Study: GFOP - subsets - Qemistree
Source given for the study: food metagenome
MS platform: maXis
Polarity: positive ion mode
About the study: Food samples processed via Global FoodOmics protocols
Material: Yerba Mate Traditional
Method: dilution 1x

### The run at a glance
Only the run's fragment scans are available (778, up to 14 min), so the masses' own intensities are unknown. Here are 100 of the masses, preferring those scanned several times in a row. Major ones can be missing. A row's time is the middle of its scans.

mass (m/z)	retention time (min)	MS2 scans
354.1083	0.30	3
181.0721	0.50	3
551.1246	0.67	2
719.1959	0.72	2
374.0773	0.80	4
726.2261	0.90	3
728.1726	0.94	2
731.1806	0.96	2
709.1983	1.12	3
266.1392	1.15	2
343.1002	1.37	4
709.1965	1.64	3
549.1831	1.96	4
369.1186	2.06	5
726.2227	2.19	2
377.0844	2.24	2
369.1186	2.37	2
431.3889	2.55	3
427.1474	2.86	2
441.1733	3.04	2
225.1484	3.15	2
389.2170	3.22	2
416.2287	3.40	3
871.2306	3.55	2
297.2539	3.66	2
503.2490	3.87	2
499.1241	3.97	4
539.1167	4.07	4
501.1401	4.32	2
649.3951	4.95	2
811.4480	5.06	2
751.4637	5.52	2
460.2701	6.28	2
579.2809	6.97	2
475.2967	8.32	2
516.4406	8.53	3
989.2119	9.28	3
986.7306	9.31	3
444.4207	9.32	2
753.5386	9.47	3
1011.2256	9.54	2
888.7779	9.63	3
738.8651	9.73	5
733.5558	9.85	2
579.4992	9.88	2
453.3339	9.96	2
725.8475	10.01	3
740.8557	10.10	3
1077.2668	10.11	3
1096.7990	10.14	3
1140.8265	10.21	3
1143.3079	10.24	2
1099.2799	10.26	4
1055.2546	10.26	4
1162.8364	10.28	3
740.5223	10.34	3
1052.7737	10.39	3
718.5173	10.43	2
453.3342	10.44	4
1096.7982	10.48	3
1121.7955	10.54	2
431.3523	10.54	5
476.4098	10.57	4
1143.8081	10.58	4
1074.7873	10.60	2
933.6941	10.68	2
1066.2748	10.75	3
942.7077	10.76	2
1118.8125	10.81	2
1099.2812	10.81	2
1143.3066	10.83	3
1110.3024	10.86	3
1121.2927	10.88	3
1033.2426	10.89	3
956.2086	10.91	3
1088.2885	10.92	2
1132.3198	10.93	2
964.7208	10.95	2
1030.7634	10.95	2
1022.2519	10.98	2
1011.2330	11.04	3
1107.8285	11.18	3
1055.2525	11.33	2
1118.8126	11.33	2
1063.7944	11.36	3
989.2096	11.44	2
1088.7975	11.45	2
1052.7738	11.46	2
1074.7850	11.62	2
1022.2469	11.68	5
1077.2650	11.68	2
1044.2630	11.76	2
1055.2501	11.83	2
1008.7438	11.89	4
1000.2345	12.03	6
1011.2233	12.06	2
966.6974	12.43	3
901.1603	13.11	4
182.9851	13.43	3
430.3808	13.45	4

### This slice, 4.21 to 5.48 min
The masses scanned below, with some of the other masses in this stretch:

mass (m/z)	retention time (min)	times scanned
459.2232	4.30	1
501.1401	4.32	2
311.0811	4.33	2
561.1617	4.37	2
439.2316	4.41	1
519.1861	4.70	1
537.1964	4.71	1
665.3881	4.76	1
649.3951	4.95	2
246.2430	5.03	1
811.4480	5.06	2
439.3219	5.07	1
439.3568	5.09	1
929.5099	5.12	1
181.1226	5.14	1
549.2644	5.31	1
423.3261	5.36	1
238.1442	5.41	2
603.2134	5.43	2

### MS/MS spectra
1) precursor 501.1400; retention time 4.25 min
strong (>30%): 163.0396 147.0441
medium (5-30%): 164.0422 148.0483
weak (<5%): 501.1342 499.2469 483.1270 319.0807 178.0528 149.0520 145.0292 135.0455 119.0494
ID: Likely formula C25H24O11 ([M+H]+, ion C25H25O11+). Confidence 0.99. Class: Organooxygen compounds.
Annotated peaks:
- 145.0292 C9H5O2+
- 147.0441 C9H7O2+
- 163.0396 C9H7O3+
- 319.0807 C16H15O7+
- 501.1342 precursor
Structure candidates for C25H24O11 [M+H]+, most likely first:
- O=C(C=Cc1ccc(O)c(O)c1)OC1CC(O)(C(=O)O)CC(O)C1OC(=O)C=Cc1ccc(O)cc1, p=0.06
- O=C(C=Cc1cccc(O)c1)OC1CC(O)(C(=O)O)CC(O)C1OC(=O)C=Cc1ccc(O)c(O)c1, p=0.06
- something else, p=0.88

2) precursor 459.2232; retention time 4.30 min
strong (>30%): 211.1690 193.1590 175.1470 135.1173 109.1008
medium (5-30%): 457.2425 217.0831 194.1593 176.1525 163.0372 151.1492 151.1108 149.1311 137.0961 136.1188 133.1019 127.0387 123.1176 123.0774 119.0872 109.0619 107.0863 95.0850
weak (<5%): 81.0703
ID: [M+H]+ of C22H34O10; a weak lead is CC1=CC(=O)CC(C)(C)C1CCC(C)OC1OC(COC(=O)CC(=O)O)C(O)C(O)C1O or something close to it. Confidence 0.68. Class: Fatty Acyls.
Annotated peaks:
- 81.0703 C6H9+
- 95.0850 C7H11+
- 107.0863 C8H11+
- 109.1008 C8H13+
- 123.1176 C9H15+
- 127.0387 C6H7O3+
- 133.1019 C10H13+
- 135.1173 C10H15+
- 137.0961 C9H13O+
- 151.1492 C11H19+
- 193.1590 C13H21O+
- 211.1690 C13H23O2+

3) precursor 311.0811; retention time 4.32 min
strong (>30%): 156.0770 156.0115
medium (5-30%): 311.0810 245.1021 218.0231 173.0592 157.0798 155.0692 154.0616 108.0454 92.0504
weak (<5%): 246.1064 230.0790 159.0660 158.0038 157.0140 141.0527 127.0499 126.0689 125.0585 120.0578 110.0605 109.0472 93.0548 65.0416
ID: Likely Sulfadimethoxine, COc1cc(NS(=O)(=O)c2ccc(N)cc2)nc(OC)n1 (C12H14N4O4S, [M+H]+). Confidence 0.79. Class: Benzene and substituted derivatives.
Annotated peaks:
- 92.0504 C6H6N+ (*c1ccc(N)cc1)
- 108.0454 C6H6NO+
- 154.0616 C6H8N3O2+ (*Nc1cc(OC)nc(OC)n1)
- 156.0115 C6H6NO2S+ (*S(=O)(=O)c1ccc(N)cc1)
- 156.0770 C6H10N3O2+ (*Nc1cc(OC)nc(OC)n1)
- 218.0231 C6H8N3O4S+ (*S(=O)(=O)Nc1cc(OC)nc(OC)n1)
- 311.0810 precursor
Structure candidates for C12H14N4O4S [M+H]+, most likely first:
- Sulfadimethoxine, COc1cc(NS(=O)(=O)c2ccc(N)cc2)nc(OC)n1, p=0.79
- sulphamoprine, COc1cc(OC)nc(NS(=O)(=O)c2ccc(N)cc2)n1, p=0.09
- Sulfadoxine, COc1ncnc(NS(=O)(=O)c2ccc(N)cc2)c1OC, p=0.05
- something else, p=0.07

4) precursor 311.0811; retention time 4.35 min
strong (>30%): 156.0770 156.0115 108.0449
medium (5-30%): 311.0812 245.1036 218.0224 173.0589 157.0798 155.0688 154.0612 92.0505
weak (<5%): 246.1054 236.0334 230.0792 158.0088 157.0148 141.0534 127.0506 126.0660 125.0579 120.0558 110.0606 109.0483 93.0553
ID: Likely Sulfadimethoxine, COc1cc(NS(=O)(=O)c2ccc(N)cc2)nc(OC)n1 (C12H14N4O4S, [M+H]+). Confidence 0.79. Class: Benzene and substituted derivatives.
Annotated peaks:
- 92.0505 C6H6N+ (*c1ccc(N)cc1)
- 108.0449 C6H6NO+
- 154.0612 C6H8N3O2+ (*Nc1cc(OC)nc(OC)n1)
- 156.0115 C6H6NO2S+ (*S(=O)(=O)c1ccc(N)cc1)
- 156.0770 C6H10N3O2+ (*Nc1cc(OC)nc(OC)n1)
- 218.0224 C6H8N3O4S+ (*S(=O)(=O)Nc1cc(OC)nc(OC)n1)
- 245.1036 C12H13N4O2+
- 311.0812 precursor
Structure candidates for C12H14N4O4S [M+H]+, most likely first:
- Sulfadimethoxine, COc1cc(NS(=O)(=O)c2ccc(N)cc2)nc(OC)n1, p=0.79
- sulphamoprine, COc1cc(OC)nc(NS(=O)(=O)c2ccc(N)cc2)n1, p=0.09
- Sulfadoxine, COc1ncnc(NS(=O)(=O)c2ccc(N)cc2)c1OC, p=0.05
- something else, p=0.07

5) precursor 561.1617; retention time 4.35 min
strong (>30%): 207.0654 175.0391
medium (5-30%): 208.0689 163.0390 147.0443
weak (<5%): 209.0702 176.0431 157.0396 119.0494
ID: Composition C27H29O13+; not identified further. Confidence 1.00. Class: Organooxygen compounds.
Annotated peaks:
- 147.0443 C9H7O2+
- 163.0390 C9H7O3+
- 175.0391 C10H7O3+
- 207.0654 C11H11O4+

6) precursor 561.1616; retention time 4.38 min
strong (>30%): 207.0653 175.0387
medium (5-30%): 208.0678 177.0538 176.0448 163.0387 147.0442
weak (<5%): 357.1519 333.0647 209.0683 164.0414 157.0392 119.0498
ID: Composition C27H29O13+; not identified further. Confidence 1.00. Class: Organooxygen compounds.
Annotated peaks:
- 147.0442 C9H7O2+
- 163.0387 C9H7O3+
- 175.0387 C10H7O3+
- 207.0653 C11H11O4+

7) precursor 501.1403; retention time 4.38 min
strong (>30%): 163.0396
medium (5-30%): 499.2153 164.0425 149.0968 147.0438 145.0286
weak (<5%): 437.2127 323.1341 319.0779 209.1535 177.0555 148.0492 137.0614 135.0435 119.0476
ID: Likely formula C25H24O11 ([M+H]+, ion C25H25O11+). Confidence 0.96. Class: Organooxygen compounds.
Annotated peaks:
- 135.0435 C8H7O2+
- 145.0286 C9H5O2+
- 147.0438 C9H7O2+
- 149.0968 C10H13O+
- 163.0396 C9H7O3+
Structure candidates for C25H24O11 [M+H]+, most likely first:
- O=C(C=Cc1ccc(O)c(O)c1)OC1CC(O)(C(=O)O)CC(O)C1OC(=O)C=Cc1ccc(O)cc1, p=0.06
- O=C(C=Cc1cccc(O)c1)OC1CC(O)(C(=O)O)CC(O)C1OC(=O)C=Cc1ccc(O)c(O)c1, p=0.06
- something else, p=0.88

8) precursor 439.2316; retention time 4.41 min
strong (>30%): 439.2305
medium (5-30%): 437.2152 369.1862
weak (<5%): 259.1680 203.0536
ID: Ion formula probably C21H36NaO8+. A better scan would help confirm this.

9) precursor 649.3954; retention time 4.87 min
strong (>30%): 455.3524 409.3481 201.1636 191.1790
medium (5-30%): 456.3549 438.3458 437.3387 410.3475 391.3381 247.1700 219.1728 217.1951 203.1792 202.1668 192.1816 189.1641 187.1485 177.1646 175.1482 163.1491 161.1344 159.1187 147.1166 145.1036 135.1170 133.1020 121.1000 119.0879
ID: Likely formula C36H56O10 ([M+H]+, ion C36H57O10+). Confidence 0.80.
Annotated peaks:
- 133.1020 C10H13+
- 135.1170 C10H15+
- 147.1166 C11H15+
- 163.1491 C12H19+
- 175.1482 C13H19+
- 177.1646 C13H21+
- 187.1485 C14H19+
- 189.1641 C14H21+
- 191.1790 C14H23+
- 201.1636 C15H21+
- 203.1792 C15H23+
- 217.1951 C16H25+
- 247.1700 C16H23O2+
- 409.3481 C29H45O+
- 455.3524 C30H47O3+

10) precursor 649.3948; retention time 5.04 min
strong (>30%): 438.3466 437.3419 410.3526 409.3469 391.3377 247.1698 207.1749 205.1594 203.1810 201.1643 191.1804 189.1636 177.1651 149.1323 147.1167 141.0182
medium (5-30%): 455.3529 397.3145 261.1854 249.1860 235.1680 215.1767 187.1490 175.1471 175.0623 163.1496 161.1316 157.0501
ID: CC1(C)CCC2(C(=O)O)CCC3(C)C(=CCC4C5(C)CCC(OC6OC(C(=O)O)C(O)C(O)C6O)C(C)(CO)C5CCC43C)C2C1 or a close isomer (C36H56O10, [M+H]+). Confidence 0.91. Class: Prenol lipids.
Annotated peaks:
- 141.0182 C6H5O4+
- 147.1167 C11H15+
- 149.1323 C11H17+
- 157.0501 C7H9O4+
- 187.1490 C14H19+
- 189.1636 C14H21+
- 191.1804 C14H23+
- 201.1643 C15H21+
- 205.1594 C14H21O+
- 207.1749 C14H23O+
- 247.1698 C16H23O2+
- 249.1860 C16H25O2+
- 261.1854 C17H25O2+
- 391.3377 C29H43+
- 409.3469 C29H45O+
- 437.3419 C30H45O2+
- 455.3529 C30H47O3+
Structure candidates for C36H56O10 [M+H]+, most likely first:
- CC1(C)CCC2(C(=O)O)CCC3(C)C(=CCC4C5(C)CCC(OC6OC(C(=O)O)C(O)C(O)C6O)C(C)(CO)C5CCC43C)C2C1, p=0.24
- something else, p=0.76

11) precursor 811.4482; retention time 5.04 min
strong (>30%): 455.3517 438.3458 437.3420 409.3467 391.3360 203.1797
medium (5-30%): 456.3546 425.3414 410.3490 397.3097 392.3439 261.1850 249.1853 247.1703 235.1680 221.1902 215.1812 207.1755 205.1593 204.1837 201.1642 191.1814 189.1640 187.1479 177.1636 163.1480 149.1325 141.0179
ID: Likely formula C42H66O15 ([M+H]+, ion C42H67O15+). Confidence 0.96. Class: Prenol lipids.
Annotated peaks:
- 141.0179 C6H5O4+
- 149.1325 C11H17+
- 163.1480 C12H19+
- 177.1636 C13H21+
- 187.1479 C14H19+
- 189.1640 C14H21+
- 201.1642 C15H21+
- 203.1797 C15H23+
- 205.1593 C14H21O+
- 207.1755 C14H23O+
- 221.1902 C15H25O+
- 247.1703 C16H23O2+
- 249.1853 C16H25O2+
- 261.1850 C17H25O2+
- 391.3360 C29H43+
- 397.3097 C27H41O2+
- 409.3467 C29H45O+
- 425.3414 C29H45O2+
- 437.3420 C30H45O2+
- 455.3517 C30H47O3+

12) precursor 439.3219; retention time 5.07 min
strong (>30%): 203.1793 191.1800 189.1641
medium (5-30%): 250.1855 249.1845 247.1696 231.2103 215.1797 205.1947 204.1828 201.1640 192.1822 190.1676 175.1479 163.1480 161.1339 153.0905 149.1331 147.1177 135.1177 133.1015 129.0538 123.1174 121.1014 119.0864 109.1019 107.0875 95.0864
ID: Composition C29H43O3+; not identified further. Confidence 0.99.
Annotated peaks:
- 95.0864 C7H11+
- 109.1019 C8H13+
- 119.0864 C9H11+
- 121.1014 C9H13+
- 123.1174 C9H15+
- 129.0538 C6H9O3+
- 133.1015 C10H13+
- 135.1177 C10H15+
- 147.1177 C11H15+
- 149.1331 C11H17+
- 153.0905 C9H13O2+
- 163.1480 C12H19+
- 175.1479 C13H19+
- 189.1641 C14H21+
- 191.1800 C14H23+
- 201.1640 C15H21+
- 203.1793 C15H23+
- 205.1947 C15H25+
- 215.1797 C16H23+
- 231.2103 C17H27+
- 247.1696 C16H23O2+
- 249.1845 C16H25O2+

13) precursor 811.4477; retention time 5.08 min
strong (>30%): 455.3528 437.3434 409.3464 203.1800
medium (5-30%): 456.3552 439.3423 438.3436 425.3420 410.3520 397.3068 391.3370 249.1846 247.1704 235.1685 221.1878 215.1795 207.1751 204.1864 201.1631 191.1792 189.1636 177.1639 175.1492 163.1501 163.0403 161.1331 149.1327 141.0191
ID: Likely formula C42H66O15 ([M+H]+, ion C42H67O15+). Confidence 0.96. Class: Prenol lipids.
Annotated peaks:
- 141.0191 C6H5O4+
- 149.1327 C11H17+
- 161.1331 C12H17+
- 175.1492 C13H19+
- 177.1639 C13H21+
- 189.1636 C14H21+
- 191.1792 C14H23+
- 201.1631 C15H21+
- 203.1800 C15H23+
- 207.1751 C14H23O+
- 215.1795 C16H23+
- 247.1704 C16H23O2+
- 249.1846 C16H25O2+
- 391.3370 C29H43+
- 409.3464 C29H45O+
- 425.3420 C29H45O2+
- 437.3434 C30H45O2+
- 439.3423 C26H47O5+
- 455.3528 C30H47O3+

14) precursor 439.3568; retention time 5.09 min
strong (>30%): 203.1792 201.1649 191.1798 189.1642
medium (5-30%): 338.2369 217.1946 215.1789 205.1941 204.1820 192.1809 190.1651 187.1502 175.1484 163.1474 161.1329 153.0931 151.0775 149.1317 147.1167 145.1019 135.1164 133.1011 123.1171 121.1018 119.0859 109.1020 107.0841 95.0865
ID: Composition C30H47O2+; not identified further. Confidence 1.00. Class: Prenol lipids.
Annotated peaks:
- 95.0865 C7H11+
- 109.1020 C8H13+
- 119.0859 C9H11+
- 121.1018 C9H13+
- 123.1171 C9H15+
- 133.1011 C10H13+
- 135.1164 C10H15+
- 145.1019 C11H13+
- 147.1167 C11H15+
- 149.1317 C11H17+
- 161.1329 C12H17+
- 163.1474 C12H19+
- 175.1484 C13H19+
- 189.1642 C14H21+
- 191.1798 C14H23+
- 201.1649 C15H21+
- 203.1792 C15H23+
- 215.1789 C16H23+
- 217.1946 C16H25+

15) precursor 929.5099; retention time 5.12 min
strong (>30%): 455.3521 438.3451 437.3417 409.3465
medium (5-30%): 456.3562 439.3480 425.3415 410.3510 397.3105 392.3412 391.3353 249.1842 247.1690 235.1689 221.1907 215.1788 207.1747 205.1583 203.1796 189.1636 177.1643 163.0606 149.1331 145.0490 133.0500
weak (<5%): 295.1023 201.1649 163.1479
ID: Likely formula C47H76O18 ([M+H]+, ion C47H77O18+). Confidence 0.96. Class: Prenol lipids.
Annotated peaks:
- 133.0500 C5H9O4+
- 145.0490 C6H9O4+
- 149.1331 C11H17+
- 163.0606 C6H11O5+
- 163.1479 C12H19+
- 177.1643 C13H21+
- 189.1636 C14H21+
- 201.1649 C15H21+
- 203.1796 C15H23+
- 205.1583 C14H21O+
- 207.1747 C14H23O+
- 215.1788 C16H23+
- 221.1907 C15H25O+
- 235.1689 C15H23O2+
- 247.1690 C16H23O2+
- 295.1023 C11H19O9+
- 391.3353 C29H43+
- 397.3105 C27H41O2+
- 409.3465 C29H45O+
- 425.3415 C29H45O2+
- 437.3417 C30H45O2+
- 455.3521 C30H47O3+
Structure candidates for C47H76O18 [M+H]+, most likely first:
- Medicoside F, CC1(C)CCC2(C(=O)OC3OC(CO)C(O)C(O)C3O)CCC3(C)C(=CCC4C5(C)CCC(OC6OCC(O)C(O)C6OC6OC(CO)C(O)C(O)C6O)C(C)(CO)C5CCC43C)C2C1, p=0.04
- CC1(C)CCC2(C(=O)O)CCC3(C)C(=CCC4C5(C)CCC(OC6OCC(O)C(O)C6OC6OC(CO)C(O)C(OC7OC(CO)C(O)C(O)C7O)C6O)C(C)(CO)C5CCC43C)C2C1, p=0.04
- CC1(C)CCC2(C(=O)O)CCC3(C)C(=CCC4C5(C)CCC(OC6OCC(OC7OC(CO)C(OC8OC(CO)C(O)C(O)C8O)C(O)C7O)C(O)C6O)C(C)(CO)C5CCC43C)C2C1, p=0.04
- something else, p=0.88

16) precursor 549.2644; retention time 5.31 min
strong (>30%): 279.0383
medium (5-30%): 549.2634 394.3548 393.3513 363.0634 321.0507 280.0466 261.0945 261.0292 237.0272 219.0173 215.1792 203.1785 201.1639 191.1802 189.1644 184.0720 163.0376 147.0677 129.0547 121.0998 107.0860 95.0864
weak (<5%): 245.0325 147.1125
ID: Fragments with one fitting formula: 129.0547 C6H9O3+, 107.0860 C8H11+.

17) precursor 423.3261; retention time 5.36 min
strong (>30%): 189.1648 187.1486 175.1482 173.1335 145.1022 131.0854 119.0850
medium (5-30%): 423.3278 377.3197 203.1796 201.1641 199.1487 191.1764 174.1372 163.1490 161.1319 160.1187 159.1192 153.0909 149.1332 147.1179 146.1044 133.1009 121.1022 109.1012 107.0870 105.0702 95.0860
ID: Composition C29H43O2+; not identified further. Confidence 0.99.
Annotated peaks:
- 95.0860 C7H11+
- 105.0702 C8H9+
- 109.1012 C8H13+
- 119.0850 C9H11+
- 121.1022 C9H13+
- 131.0854 C10H11+
- 133.1009 C10H13+
- 145.1022 C11H13+
- 147.1179 C11H15+
- 149.1332 C11H17+
- 153.0909 C9H13O2+
- 161.1319 C12H17+
- 163.1490 C12H19+
- 173.1335 C13H17+
- 175.1482 C13H19+
- 187.1486 C14H19+
- 189.1648 C14H21+
- 199.1487 C15H19+
- 201.1641 C15H21+
- 203.1796 C15H23+
- 377.3197 C28H41+
- 423.3278 precursor

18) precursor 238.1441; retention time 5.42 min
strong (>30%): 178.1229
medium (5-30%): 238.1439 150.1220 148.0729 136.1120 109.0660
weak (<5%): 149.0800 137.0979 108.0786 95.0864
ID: Likely formula C13H19NO3 ([M+H]+, ion C13H20NO3+). Confidence 0.86.
Annotated peaks:
- 95.0864 C7H11+
- 136.1120 C9H14N+
- 178.1229 C11H16NO+
- 238.1439 precursor

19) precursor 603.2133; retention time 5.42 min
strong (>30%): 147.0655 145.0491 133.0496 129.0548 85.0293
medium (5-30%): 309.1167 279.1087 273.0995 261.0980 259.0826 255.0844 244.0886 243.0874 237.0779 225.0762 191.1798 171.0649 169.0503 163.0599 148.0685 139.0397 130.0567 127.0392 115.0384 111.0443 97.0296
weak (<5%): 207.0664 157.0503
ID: Composition C23H39O18+; not identified further. Confidence 0.93.
Annotated peaks:
- 85.0293 C4H5O2+
- 111.0443 C6H7O2+
- 115.0384 C5H7O3+
- 127.0392 C6H7O3+
- 129.0548 C6H9O3+
- 133.0496 C5H9O4+
- 139.0397 C7H7O3+
- 145.0491 C6H9O4+
- 147.0655 C6H11O4+
- 157.0503 C7H9O4+
- 163.0599 C6H11O5+
- 169.0503 C8H9O4+
- 171.0649 C8H11O4+
- 191.1798 C14H23+
- 207.0664 C11H11O4+
- 225.0762 C11H13O5+
- 243.0874 C11H15O6+
- 259.0826 C11H15O7+
- 261.0980 C11H17O7+
- 279.1087 C11H19O8+

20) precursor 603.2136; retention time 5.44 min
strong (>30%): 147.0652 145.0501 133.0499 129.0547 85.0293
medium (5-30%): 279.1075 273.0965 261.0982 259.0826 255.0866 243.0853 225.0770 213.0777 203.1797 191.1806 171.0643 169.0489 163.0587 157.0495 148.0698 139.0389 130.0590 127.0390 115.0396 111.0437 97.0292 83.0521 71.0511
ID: Composition C23H39O18+; not identified further. Confidence 0.93.
Annotated peaks:
- 85.0293 C4H5O2+
- 97.0292 C5H5O2+
- 111.0437 C6H7O2+
- 115.0396 C5H7O3+
- 127.0390 C6H7O3+
- 129.0547 C6H9O3+
- 133.0499 C5H9O4+
- 139.0389 C7H7O3+
- 145.0501 C6H9O4+
- 147.0652 C6H11O4+
- 157.0495 C7H9O4+
- 169.0489 C8H9O4+
- 191.1806 C14H23+
- 203.1797 C15H23+
- 225.0770 C11H13O5+
- 255.0866 C12H15O6+
- 259.0826 C11H15O7+
- 273.0965 C12H17O7+
- 279.1075 C11H19O8+

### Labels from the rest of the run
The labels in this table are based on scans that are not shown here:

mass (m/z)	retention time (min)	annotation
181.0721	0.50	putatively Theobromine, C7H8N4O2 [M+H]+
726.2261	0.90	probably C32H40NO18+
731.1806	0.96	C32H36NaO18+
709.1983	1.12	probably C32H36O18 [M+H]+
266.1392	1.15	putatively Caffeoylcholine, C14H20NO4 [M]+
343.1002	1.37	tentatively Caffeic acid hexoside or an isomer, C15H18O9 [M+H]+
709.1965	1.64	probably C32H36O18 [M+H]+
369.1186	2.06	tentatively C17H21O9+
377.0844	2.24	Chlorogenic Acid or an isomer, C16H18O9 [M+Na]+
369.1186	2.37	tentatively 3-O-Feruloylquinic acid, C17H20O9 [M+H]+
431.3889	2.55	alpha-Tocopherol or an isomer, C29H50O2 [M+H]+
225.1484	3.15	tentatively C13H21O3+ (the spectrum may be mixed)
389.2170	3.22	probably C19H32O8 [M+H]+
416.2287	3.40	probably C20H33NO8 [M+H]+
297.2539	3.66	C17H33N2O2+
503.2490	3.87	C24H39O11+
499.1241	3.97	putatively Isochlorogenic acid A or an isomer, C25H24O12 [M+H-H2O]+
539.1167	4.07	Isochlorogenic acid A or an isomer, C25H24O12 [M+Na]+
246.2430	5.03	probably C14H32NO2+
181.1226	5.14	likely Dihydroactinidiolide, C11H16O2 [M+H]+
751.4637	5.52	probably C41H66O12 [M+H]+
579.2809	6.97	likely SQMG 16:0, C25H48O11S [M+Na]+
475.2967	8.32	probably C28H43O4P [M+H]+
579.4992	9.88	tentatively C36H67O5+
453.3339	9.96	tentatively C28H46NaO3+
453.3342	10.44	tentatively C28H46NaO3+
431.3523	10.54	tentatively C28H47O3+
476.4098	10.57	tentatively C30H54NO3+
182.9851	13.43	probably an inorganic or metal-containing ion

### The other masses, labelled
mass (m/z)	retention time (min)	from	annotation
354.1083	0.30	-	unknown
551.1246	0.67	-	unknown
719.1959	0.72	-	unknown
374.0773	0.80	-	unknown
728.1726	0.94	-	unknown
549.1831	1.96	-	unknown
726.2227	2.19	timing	probably [2M+NH4]+ of the molecule that gives 377.0844 (Chlorogenic Acid or an isomer)
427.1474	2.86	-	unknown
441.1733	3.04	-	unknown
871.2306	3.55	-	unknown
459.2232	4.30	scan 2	tentatively CC1=CC(=O)CC(C)(C)C1CCC(C)OC1OC(COC(=O)CC(=O)O)C(O)C(O)C1O or an isomer, C22H34O10 [M+H]+
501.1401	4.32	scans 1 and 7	probably C25H24O11 [M+H]+
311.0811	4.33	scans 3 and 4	likely Sulfadimethoxine, C12H14N4O4S [M+H]+, often an added standard
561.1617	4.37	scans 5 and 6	C27H29O13+
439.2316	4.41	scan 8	tentatively C21H36NaO8+
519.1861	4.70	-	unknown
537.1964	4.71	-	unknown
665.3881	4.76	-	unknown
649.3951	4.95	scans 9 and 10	CC1(C)CCC2(C(=O)O)CCC3(C)C(=CCC4C5(C)CCC(OC6OC(C(=O)O)C(O)C(O)C6O)C(C)(CO)C5CCC43C)C2C1 or an isomer, C36H56O10 [M+H]+
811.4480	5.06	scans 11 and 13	probably C42H66O15 [M+H]+
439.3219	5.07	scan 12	C29H43O3+
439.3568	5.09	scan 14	C30H47O2+
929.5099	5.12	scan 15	probably C47H76O18 [M+H]+
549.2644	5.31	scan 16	unknown
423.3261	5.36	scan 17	C29H43O2+
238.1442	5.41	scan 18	probably C13H19NO3 [M+H]+
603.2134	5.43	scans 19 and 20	C23H39O18+
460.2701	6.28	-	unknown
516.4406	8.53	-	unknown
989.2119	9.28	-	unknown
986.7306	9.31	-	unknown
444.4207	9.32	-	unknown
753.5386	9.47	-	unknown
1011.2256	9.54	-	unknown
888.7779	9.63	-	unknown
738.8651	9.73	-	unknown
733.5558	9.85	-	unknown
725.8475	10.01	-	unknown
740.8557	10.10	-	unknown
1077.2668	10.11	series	likely an ethoxylated polymer, one of a series 44.026 Da apart in neutral mass
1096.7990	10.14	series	likely an ethoxylated polymer, one of a series 44.026 Da apart in neutral mass
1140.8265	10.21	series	likely an ethoxylated polymer, one of a series 44.026 Da apart in neutral mass
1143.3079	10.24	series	likely an ethoxylated polymer, one of a series 44.026 Da apart in neutral mass
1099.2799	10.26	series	likely an ethoxylated polymer, one of a series 44.026 Da apart in neutral mass
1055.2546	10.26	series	likely an ethoxylated polymer, one of a series 44.026 Da apart in neutral mass
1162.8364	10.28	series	likely an ethoxylated polymer, one of a series 44.026 Da apart in neutral mass
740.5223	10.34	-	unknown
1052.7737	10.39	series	likely an ethoxylated polymer, one of a series 44.026 Da apart in neutral mass
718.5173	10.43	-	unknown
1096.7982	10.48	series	likely an ethoxylated polymer, one of a series 44.026 Da apart in neutral mass
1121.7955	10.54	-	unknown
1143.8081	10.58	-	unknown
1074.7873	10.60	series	likely an ethoxylated polymer, one of a series 44.026 Da apart in neutral mass
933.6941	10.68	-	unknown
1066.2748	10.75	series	likely an ethoxylated polymer, one of a series 44.026 Da apart in neutral mass
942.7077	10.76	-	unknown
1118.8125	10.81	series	likely an ethoxylated polymer, one of a series 44.026 Da apart in neutral mass
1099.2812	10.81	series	likely an ethoxylated polymer, one of a series 44.026 Da apart in neutral mass
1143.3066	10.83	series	likely an ethoxylated polymer, one of a series 44.026 Da apart in neutral mass
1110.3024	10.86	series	likely an ethoxylated polymer, one of a series 44.026 Da apart in neutral mass
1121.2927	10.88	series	likely an ethoxylated polymer, one of a series 44.026 Da apart in neutral mass
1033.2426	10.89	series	likely an ethoxylated polymer, one of a series 44.026 Da apart in neutral mass
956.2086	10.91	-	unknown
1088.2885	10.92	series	likely an ethoxylated polymer, one of a series 44.026 Da apart in neutral mass
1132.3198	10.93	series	likely an ethoxylated polymer, one of a series 44.026 Da apart in neutral mass
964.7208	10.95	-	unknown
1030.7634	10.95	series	likely an ethoxylated polymer, one of a series 44.026 Da apart in neutral mass
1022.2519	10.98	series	likely an ethoxylated polymer, one of a series 44.026 Da apart in neutral mass
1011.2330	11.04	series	likely an ethoxylated polymer, one of a series 44.026 Da apart in neutral mass
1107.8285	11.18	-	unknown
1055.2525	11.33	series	likely an ethoxylated polymer, one of a series 44.026 Da apart in neutral mass
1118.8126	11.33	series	likely an ethoxylated polymer, one of a series 44.026 Da apart in neutral mass
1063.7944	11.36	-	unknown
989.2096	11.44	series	likely an ethoxylated polymer, one of a series 44.026 Da apart in neutral mass
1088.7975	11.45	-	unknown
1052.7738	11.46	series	likely an ethoxylated polymer, one of a series 44.026 Da apart in neutral mass
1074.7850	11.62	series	likely an ethoxylated polymer, one of a series 44.026 Da apart in neutral mass
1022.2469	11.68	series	likely an ethoxylated polymer, one of a series 44.026 Da apart in neutral mass
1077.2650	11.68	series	likely an ethoxylated polymer, one of a series 44.026 Da apart in neutral mass
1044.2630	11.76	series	likely an ethoxylated polymer, one of a series 44.026 Da apart in neutral mass
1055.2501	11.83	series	likely an ethoxylated polymer, one of a series 44.026 Da apart in neutral mass
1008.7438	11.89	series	likely an ethoxylated polymer, one of a series 44.026 Da apart in neutral mass
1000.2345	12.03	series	likely an ethoxylated polymer, one of a series 44.026 Da apart in neutral mass
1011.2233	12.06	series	likely an ethoxylated polymer, one of a series 44.026 Da apart in neutral mass
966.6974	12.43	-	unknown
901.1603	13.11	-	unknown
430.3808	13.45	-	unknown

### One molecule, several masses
- At 2.24 min, 2 masses probably come from one molecule, Chlorogenic Acid or an isomer (C16H18O9): 377.0844 [M+Na]+ and 726.2227 [2M+NH4]+.